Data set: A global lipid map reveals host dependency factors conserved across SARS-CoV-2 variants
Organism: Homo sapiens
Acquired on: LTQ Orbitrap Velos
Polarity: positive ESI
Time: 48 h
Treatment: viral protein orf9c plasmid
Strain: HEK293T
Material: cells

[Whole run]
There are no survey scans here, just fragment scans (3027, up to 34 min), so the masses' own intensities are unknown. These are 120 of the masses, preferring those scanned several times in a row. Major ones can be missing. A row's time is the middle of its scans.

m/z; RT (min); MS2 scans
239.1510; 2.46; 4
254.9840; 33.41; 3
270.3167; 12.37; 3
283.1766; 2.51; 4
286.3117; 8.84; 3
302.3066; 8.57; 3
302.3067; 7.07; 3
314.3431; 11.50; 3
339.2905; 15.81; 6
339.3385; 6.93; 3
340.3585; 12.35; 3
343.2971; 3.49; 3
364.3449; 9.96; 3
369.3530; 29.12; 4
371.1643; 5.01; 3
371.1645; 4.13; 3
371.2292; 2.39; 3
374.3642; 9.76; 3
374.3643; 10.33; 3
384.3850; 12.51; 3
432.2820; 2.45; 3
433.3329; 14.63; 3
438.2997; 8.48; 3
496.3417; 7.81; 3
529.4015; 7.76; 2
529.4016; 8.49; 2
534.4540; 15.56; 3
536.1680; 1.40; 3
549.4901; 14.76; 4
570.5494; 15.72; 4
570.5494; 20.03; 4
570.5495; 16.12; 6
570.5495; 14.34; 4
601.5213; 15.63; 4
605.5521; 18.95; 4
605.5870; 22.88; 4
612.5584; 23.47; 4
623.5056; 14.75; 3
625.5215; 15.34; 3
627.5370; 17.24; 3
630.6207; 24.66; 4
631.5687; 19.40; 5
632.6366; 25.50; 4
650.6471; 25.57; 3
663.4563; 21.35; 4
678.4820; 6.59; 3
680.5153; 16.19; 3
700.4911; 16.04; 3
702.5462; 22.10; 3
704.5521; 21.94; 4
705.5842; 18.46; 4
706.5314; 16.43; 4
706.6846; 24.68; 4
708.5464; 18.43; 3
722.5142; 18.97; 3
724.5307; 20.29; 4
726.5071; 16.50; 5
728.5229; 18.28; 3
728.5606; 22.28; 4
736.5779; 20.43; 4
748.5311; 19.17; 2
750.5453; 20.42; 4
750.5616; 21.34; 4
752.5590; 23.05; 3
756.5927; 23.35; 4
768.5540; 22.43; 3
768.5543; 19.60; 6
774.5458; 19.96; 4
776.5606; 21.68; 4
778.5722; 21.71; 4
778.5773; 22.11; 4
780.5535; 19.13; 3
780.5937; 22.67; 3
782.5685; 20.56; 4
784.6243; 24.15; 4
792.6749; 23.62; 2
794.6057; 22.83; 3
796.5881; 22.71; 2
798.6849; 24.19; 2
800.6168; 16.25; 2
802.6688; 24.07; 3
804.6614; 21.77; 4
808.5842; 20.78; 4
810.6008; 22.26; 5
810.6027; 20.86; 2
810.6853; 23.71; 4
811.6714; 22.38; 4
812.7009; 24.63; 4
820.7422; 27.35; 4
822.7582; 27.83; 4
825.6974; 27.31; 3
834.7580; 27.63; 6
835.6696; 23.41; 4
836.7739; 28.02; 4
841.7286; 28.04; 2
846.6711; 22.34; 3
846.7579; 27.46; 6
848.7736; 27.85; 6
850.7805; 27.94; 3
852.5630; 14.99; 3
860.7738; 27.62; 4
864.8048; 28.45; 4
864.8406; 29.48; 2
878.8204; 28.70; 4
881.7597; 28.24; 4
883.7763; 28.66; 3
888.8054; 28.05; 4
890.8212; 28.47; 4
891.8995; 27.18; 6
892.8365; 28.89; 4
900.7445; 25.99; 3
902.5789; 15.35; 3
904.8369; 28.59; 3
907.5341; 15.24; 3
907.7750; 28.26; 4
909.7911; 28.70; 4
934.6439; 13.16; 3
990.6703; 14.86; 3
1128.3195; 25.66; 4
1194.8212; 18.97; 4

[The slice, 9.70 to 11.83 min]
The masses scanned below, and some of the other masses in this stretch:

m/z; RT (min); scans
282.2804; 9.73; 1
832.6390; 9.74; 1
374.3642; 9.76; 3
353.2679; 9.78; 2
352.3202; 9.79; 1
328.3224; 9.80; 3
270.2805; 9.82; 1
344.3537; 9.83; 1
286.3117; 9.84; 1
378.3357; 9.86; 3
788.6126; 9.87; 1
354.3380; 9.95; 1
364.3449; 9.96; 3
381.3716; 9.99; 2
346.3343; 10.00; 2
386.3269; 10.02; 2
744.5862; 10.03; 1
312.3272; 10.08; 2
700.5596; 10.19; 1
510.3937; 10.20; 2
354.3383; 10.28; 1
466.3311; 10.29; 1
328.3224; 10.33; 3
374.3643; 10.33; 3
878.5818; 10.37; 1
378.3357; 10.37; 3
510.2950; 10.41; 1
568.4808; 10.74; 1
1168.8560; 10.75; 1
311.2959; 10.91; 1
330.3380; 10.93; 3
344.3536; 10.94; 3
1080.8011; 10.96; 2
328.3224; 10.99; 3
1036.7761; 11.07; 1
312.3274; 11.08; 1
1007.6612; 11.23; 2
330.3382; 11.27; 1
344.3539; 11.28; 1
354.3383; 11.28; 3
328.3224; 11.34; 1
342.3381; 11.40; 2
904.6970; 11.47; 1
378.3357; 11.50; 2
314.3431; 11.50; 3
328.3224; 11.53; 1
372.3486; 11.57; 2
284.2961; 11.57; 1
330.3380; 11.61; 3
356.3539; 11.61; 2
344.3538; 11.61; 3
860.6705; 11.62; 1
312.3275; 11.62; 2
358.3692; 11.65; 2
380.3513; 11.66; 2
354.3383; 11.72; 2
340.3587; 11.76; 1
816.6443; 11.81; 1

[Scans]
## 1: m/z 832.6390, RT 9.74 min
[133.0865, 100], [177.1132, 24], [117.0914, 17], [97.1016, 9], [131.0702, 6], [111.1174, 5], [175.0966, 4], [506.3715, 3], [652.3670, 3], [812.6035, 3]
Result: Tentatively CCCCCCCCCCCCCCCCOCCOCCOCCOCCOCCOCCOCCOCCOCCOCCOCCOCCOCCO or a related isomer (C42H86O14, [M+NH4]+).
Annotated peaks: 97.1016 C7H13+; 111.1174 C8H15+; 117.0914 C6H13O2+; 131.0702 C6H11O3+; 133.0865 C6H13O3+; 177.1132 C8H17O4+

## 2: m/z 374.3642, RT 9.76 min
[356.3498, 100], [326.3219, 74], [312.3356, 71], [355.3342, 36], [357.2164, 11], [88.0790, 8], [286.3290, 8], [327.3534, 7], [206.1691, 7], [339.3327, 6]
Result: Best ion formula, uncertain: C22H48NO3+.

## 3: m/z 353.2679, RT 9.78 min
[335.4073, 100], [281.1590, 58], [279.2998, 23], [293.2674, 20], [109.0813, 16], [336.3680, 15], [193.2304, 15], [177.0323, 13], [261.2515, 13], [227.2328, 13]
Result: Best ion formula, uncertain: C19H38NaO4+. This ion alone may not settle the call. Much of the strong signal is not assigned to this ion.

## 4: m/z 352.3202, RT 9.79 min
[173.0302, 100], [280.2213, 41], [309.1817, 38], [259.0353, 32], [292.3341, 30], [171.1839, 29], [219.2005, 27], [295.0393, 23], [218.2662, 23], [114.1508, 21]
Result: Best ion formula, uncertain: C20H43NNaO2+. This ion alone may not settle the call. Much of the strong signal is not assigned to this ion.

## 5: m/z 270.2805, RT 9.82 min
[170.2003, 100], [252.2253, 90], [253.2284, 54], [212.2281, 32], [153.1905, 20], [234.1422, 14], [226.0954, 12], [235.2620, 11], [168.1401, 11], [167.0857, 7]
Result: Best ion formula, uncertain: C17H36NO+. This scan alone may not settle the call. Much of the strong signal is not assigned to this ion.

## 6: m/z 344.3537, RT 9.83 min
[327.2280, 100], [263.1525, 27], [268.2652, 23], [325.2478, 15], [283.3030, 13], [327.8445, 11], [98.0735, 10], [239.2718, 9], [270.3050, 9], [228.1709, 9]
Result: Best ion formula, uncertain: C21H46NO2+. Much of the strong signal is not assigned to this ion.

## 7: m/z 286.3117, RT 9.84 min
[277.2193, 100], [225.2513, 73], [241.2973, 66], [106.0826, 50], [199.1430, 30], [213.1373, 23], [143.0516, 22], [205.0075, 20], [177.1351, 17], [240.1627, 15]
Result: Best ion formula, uncertain: C18H40NO+. This scan alone may not settle the call. Much of the strong signal is not assigned to this ion.

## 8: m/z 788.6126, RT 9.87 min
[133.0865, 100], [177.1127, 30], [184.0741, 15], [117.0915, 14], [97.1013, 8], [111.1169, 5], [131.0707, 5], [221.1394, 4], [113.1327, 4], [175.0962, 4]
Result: Tentatively CCCCCCCCCCCCCCCCOCCOCCOCCOCCOCCOCCOCCOCCOCCOCCOCCOCCO or a related isomer (C40H82O13, [M+NH4]+).
Annotated peaks: 97.1013 C7H13+; 111.1169 C8H15+; 117.0915 C6H13O2+; 131.0707 C6H11O3+; 133.0865 C6H13O3+; 177.1127 C8H17O4+; 221.1394 C10H21O5+

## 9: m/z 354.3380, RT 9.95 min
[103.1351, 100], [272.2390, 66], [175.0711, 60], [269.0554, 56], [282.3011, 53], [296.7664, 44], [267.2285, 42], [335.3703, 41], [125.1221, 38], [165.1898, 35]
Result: Best ion formula, uncertain: C22H44NO2+. Much of the strong signal is not assigned to this ion.

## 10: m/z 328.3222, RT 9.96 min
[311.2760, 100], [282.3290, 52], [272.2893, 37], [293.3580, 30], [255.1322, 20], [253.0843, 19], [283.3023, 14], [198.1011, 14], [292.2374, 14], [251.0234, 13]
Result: Best ion formula, uncertain: C20H42NO2+. Much of the strong signal is not assigned to this ion.

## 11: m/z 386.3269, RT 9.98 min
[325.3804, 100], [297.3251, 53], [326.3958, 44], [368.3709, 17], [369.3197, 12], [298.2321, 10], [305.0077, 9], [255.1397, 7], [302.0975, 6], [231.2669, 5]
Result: Best ion formula, uncertain: C22H44NO4+. This scan alone may not settle the call. Much of the strong signal is not assigned to this ion.

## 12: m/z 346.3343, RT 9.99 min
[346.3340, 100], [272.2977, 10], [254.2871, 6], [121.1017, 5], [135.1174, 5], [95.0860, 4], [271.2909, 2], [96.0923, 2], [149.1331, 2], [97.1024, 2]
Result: Low-mass fragments fit 135.1174 C10H15+, 121.1017 C9H13+, 95.0860 C7H11+.

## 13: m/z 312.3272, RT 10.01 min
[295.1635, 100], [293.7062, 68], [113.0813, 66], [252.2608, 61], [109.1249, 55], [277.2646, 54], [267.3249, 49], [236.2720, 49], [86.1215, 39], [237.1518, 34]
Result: Best ion formula, uncertain: C20H42NO+. Much of the strong signal is not assigned to this ion.

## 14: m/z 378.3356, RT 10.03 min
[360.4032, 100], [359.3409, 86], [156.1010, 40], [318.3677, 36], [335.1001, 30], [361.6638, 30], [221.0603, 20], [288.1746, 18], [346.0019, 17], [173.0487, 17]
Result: Best ion formula, uncertain: C22H45NNaO2+. This ion alone may not settle the call. Much of the strong signal is not assigned to this ion.

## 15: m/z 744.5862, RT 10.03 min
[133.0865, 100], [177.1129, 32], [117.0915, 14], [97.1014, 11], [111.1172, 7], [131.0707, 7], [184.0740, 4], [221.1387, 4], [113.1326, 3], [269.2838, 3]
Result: Tentatively CCCCCCCCCCCCCCCCOCCOCCOCCOCCOCCOCCOCCOCCOCCOCCOCCO or a related isomer (C38H78O12, [M+NH4]+). Class: Organooxygen compounds.
Annotated peaks: 97.1014 C7H13+; 111.1172 C8H15+; 117.0915 C6H13O2+; 131.0707 C6H11O3+; 133.0865 C6H13O3+; 177.1129 C8H17O4+

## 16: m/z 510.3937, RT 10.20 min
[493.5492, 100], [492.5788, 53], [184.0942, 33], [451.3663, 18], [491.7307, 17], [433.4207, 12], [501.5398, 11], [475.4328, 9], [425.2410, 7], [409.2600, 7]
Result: Best ion formula, uncertain: C26H57NO6P+. Much of the strong signal is not assigned to this ion.

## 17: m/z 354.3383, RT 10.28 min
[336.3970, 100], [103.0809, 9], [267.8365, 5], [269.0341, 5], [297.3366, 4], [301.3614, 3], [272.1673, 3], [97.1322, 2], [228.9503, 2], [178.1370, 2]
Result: Best ion formula, uncertain: C22H44NO2+. This scan alone may not settle the call. Much of the strong signal is not assigned to this ion.

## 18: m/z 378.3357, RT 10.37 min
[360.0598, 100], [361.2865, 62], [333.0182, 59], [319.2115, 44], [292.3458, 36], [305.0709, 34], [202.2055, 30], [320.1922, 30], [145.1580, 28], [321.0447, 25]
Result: Best ion formula, uncertain: C22H45NNaO2+. This ion alone may not settle the call. Much of the strong signal is not assigned to this ion.

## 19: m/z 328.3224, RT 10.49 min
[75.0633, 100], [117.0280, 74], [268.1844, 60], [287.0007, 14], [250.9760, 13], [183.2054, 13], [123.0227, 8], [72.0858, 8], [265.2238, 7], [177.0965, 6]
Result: Ion formula C20H42NO2+; adduct and structure open. Much of the strong signal is not assigned to this ion.

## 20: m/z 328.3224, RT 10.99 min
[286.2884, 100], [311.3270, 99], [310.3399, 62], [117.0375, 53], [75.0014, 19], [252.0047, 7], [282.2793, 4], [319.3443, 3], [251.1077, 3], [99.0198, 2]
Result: Ion formula C20H42NO2+; adduct and structure open. Much of the strong signal is not assigned to this ion.

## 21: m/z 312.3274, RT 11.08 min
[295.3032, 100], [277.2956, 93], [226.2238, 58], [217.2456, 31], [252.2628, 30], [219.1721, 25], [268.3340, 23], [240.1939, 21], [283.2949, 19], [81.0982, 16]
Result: Best ion formula, uncertain: C20H42NO+. This scan alone may not settle the call. Much of the strong signal is not assigned to this ion.

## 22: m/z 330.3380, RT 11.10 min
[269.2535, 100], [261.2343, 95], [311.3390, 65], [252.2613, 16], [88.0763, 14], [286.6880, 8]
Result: Best ion formula, uncertain: C20H44NO2+. Much of the strong signal is not assigned to this ion.

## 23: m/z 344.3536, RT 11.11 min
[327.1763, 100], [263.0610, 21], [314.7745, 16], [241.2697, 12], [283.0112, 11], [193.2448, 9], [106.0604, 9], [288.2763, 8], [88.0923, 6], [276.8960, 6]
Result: Best ion formula, uncertain: C21H46NO2+. Much of the strong signal is not assigned to this ion.

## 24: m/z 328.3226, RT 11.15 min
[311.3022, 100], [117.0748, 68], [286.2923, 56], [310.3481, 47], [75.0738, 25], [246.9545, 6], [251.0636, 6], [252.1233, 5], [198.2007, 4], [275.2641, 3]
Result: Best ion formula, uncertain: C20H42NO2+. Much of the strong signal is not assigned to this ion.

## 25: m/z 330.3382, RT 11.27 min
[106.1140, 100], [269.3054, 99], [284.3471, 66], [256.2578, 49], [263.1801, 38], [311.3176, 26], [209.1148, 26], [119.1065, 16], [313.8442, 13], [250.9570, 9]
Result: Best ion formula, uncertain: C20H44NO2+. Much of the strong signal is not assigned to this ion.

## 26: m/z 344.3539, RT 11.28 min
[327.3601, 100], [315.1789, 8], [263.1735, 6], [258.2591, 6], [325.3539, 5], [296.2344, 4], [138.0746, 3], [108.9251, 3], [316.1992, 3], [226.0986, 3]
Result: Ion formula C21H46NO2+; adduct and structure open. This scan alone may not settle the call. Much of the strong signal is not assigned to this ion.

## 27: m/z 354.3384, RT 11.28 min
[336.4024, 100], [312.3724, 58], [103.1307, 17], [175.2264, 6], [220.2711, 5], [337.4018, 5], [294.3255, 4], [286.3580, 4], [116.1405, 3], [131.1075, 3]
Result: Best ion formula, uncertain: C22H44NO2+. This scan alone may not settle the call. Much of the strong signal is not assigned to this ion.

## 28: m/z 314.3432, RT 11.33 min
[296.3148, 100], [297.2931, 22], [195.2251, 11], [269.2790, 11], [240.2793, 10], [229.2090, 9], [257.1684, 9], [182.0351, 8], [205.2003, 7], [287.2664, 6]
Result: Best ion formula, uncertain: C20H44NO+. This scan alone may not settle the call. Much of the strong signal is not assigned to this ion.

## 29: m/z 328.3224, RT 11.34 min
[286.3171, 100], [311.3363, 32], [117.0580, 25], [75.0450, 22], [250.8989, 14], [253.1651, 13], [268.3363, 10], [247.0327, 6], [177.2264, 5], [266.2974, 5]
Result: Best ion formula, uncertain: C20H42NO2+. Much of the strong signal is not assigned to this ion.

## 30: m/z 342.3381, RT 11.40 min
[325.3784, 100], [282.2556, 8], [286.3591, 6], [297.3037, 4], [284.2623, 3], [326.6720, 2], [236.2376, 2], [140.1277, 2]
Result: Best ion formula, uncertain: C21H44NO2+. Much of the strong signal is not assigned to this ion.

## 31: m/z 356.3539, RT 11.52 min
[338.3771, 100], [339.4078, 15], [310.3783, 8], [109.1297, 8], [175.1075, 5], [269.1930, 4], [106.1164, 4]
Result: Best ion formula, uncertain: C22H46NO2+. Much of the strong signal is not assigned to this ion.

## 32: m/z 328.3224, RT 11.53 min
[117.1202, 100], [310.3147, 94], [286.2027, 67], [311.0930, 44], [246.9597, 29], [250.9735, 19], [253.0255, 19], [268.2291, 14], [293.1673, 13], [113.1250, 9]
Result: Best ion formula, uncertain: C20H42NO2+. Much of the strong signal is not assigned to this ion.

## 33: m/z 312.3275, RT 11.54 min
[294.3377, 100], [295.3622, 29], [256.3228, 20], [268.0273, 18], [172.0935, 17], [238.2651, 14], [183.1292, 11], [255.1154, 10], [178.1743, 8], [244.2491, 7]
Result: Best ion formula, uncertain: C20H42NO+. This scan alone may not settle the call. Much of the strong signal is not assigned to this ion.

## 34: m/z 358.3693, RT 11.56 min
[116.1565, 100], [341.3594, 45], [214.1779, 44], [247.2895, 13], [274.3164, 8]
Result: Ion formula C22H48NO2+; adduct and structure open.

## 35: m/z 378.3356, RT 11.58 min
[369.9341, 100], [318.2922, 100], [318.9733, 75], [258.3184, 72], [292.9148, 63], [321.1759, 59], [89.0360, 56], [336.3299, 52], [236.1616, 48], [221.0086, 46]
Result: Best ion formula, uncertain: C22H45NNaO2+. This ion alone may not settle the call. Much of the strong signal is not assigned to this ion.

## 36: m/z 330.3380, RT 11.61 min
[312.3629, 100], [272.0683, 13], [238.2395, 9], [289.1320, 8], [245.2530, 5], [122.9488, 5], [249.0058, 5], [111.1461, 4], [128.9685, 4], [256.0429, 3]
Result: Best ion formula, uncertain: C20H44NO2+. Much of the strong signal is not assigned to this ion.

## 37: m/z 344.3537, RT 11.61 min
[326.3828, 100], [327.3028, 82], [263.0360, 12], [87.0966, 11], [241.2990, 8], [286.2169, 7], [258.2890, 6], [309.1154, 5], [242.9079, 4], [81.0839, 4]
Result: Best ion formula, uncertain: C21H46NO2+. This scan alone may not settle the call. Much of the strong signal is not assigned to this ion.

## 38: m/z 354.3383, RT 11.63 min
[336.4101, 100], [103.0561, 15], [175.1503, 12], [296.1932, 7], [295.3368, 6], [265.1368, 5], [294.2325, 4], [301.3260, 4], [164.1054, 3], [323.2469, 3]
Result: Best ion formula, uncertain: C22H44NO2+. This scan alone may not settle the call. Much of the strong signal is not assigned to this ion.

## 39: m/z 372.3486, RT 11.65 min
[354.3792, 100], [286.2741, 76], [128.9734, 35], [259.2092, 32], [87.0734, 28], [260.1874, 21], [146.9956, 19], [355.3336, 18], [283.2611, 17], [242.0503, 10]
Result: Best ion formula, uncertain: C22H46NO3+. Much of the strong signal is not assigned to this ion.

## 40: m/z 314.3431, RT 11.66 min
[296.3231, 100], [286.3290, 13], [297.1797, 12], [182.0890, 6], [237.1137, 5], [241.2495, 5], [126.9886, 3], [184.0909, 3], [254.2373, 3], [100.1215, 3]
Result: Best ion formula, uncertain: C20H44NO+. This scan alone may not settle the call. Much of the strong signal is not assigned to this ion.

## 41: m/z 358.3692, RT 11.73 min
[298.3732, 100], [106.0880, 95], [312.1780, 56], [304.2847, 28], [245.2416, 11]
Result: Ion formula C22H48NO2+; adduct and structure open.

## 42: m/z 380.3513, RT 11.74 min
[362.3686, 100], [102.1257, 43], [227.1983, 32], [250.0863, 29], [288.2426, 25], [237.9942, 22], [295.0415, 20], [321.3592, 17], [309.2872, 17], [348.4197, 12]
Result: Ion formula C22H47NNaO2+; adduct and structure open. This ion alone may not settle the call. Much of the strong signal is not assigned to this ion.

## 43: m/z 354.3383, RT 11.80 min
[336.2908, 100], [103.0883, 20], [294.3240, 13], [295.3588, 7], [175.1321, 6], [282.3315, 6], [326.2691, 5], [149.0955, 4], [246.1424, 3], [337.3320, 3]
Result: Best ion formula, uncertain: C22H44NO2+. This scan alone may not settle the call. Much of the strong signal is not assigned to this ion.

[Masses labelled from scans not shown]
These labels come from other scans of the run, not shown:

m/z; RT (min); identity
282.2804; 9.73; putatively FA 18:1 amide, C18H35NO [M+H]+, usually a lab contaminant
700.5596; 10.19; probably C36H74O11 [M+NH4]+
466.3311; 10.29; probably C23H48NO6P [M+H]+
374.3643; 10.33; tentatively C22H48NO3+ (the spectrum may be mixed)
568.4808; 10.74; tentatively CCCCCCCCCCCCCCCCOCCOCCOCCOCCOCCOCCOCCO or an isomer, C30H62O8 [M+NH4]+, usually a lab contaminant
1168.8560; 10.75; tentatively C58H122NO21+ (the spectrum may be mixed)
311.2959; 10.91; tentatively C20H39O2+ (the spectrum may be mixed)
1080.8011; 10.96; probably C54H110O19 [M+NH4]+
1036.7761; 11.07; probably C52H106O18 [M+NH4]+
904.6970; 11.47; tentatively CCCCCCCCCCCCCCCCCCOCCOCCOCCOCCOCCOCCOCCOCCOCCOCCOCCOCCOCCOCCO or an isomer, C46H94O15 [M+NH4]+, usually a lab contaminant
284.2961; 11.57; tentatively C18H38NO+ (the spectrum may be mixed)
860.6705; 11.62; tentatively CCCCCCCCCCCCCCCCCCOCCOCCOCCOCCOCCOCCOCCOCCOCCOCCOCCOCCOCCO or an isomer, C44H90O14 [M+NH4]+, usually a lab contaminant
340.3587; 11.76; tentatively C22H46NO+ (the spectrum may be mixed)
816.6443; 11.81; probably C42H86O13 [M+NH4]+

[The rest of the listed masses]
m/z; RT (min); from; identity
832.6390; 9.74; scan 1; tentatively CCCCCCCCCCCCCCCCOCCOCCOCCOCCOCCOCCOCCOCCOCCOCCOCCOCCOCCO or an isomer, C42H86O14 [M+NH4]+, usually a lab contaminant
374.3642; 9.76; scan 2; tentatively C22H48NO3+
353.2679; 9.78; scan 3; tentatively C19H38NaO4+ (the spectrum may be mixed)
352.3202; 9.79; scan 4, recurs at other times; tentatively C20H43NNaO2+ (the spectrum may be mixed) (perhaps background, or a peak's tail)
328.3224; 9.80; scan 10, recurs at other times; tentatively C20H42NO2+ (the spectrum may be mixed) (perhaps background, or a peak's tail)
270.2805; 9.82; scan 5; tentatively C17H36NO+ (the spectrum may be mixed)
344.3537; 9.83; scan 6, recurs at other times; tentatively C21H46NO2+ (the spectrum may be mixed) (perhaps background, or a peak's tail)
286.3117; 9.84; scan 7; tentatively C18H40NO+ (the spectrum may be mixed)
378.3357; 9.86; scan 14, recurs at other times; tentatively C22H45NNaO2+ (the spectrum may be mixed) (perhaps background, or a peak's tail)
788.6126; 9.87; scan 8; tentatively CCCCCCCCCCCCCCCCOCCOCCOCCOCCOCCOCCOCCOCCOCCOCCOCCOCCO or an isomer, C40H82O13 [M+NH4]+, usually a lab contaminant
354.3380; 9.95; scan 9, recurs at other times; tentatively C22H44NO2+ (the spectrum may be mixed) (perhaps background, or a peak's tail)
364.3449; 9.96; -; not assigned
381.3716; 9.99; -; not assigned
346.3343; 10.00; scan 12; not assigned
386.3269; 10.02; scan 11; tentatively C22H44NO4+ (the spectrum may be mixed)
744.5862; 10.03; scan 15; tentatively CCCCCCCCCCCCCCCCOCCOCCOCCOCCOCCOCCOCCOCCOCCOCCOCCO or an isomer, C38H78O12 [M+NH4]+, usually a lab contaminant
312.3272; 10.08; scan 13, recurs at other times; tentatively C20H42NO+ (the spectrum may be mixed) (perhaps background, or a peak's tail)
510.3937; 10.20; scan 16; tentatively C26H57NO6P+ (the spectrum may be mixed)
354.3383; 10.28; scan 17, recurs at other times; tentatively C22H44NO2+ (the spectrum may be mixed) (perhaps background, or a peak's tail)
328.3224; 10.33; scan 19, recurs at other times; probably C20H42NO2+ (the spectrum may be mixed) (perhaps background, or a peak's tail)
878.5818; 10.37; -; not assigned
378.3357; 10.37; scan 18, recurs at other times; tentatively C22H45NNaO2+ (the spectrum may be mixed) (perhaps background, or a peak's tail)
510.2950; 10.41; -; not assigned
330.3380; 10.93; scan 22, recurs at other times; tentatively C20H44NO2+ (the spectrum may be mixed) (perhaps background, or a peak's tail)
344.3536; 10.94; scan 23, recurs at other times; tentatively C21H46NO2+ (the spectrum may be mixed) (perhaps background, or a peak's tail)
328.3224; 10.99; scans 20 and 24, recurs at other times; probably C20H42NO2+ (the spectrum may be mixed) (perhaps background, or a peak's tail)
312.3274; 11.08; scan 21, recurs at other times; tentatively C20H42NO+ (the spectrum may be mixed) (perhaps background, or a peak's tail)
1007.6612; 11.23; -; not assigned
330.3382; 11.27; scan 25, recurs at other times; tentatively C20H44NO2+ (the spectrum may be mixed) (perhaps background, or a peak's tail)
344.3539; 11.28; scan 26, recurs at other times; probably C21H46NO2+ (the spectrum may be mixed) (perhaps background, or a peak's tail)
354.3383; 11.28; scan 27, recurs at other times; tentatively C22H44NO2+ (the spectrum may be mixed) (perhaps background, or a peak's tail)
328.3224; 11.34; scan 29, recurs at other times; tentatively C20H42NO2+ (the spectrum may be mixed) (perhaps background, or a peak's tail)
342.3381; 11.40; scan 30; tentatively C21H44NO2+ (the spectrum may be mixed)
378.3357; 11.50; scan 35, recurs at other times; tentatively C22H45NNaO2+ (the spectrum may be mixed) (perhaps background, or a peak's tail)
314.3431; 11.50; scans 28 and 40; tentatively C20H44NO+ (the spectrum may be mixed)
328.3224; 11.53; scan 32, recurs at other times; tentatively C20H42NO2+ (the spectrum may be mixed) (perhaps background, or a peak's tail)
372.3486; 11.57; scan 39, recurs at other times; tentatively C22H46NO3+ (the spectrum may be mixed) (perhaps background, or a peak's tail)
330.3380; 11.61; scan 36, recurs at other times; tentatively C20H44NO2+ (the spectrum may be mixed) (perhaps background, or a peak's tail)
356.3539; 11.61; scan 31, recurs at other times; tentatively C22H46NO2+ (the spectrum may be mixed) (perhaps background, or a peak's tail)
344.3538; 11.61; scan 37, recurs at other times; tentatively C21H46NO2+ (the spectrum may be mixed) (perhaps background, or a peak's tail)
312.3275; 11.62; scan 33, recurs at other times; tentatively C20H42NO+ (the spectrum may be mixed) (perhaps background, or a peak's tail)
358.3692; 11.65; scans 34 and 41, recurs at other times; probably C22H48NO2+ (perhaps background, or a peak's tail)
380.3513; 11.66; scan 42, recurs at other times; probably C22H47NNaO2+ (the spectrum may be mixed) (perhaps background, or a peak's tail)
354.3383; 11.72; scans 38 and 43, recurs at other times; tentatively C22H44NO2+ (the spectrum may be mixed) (perhaps background, or a peak's tail)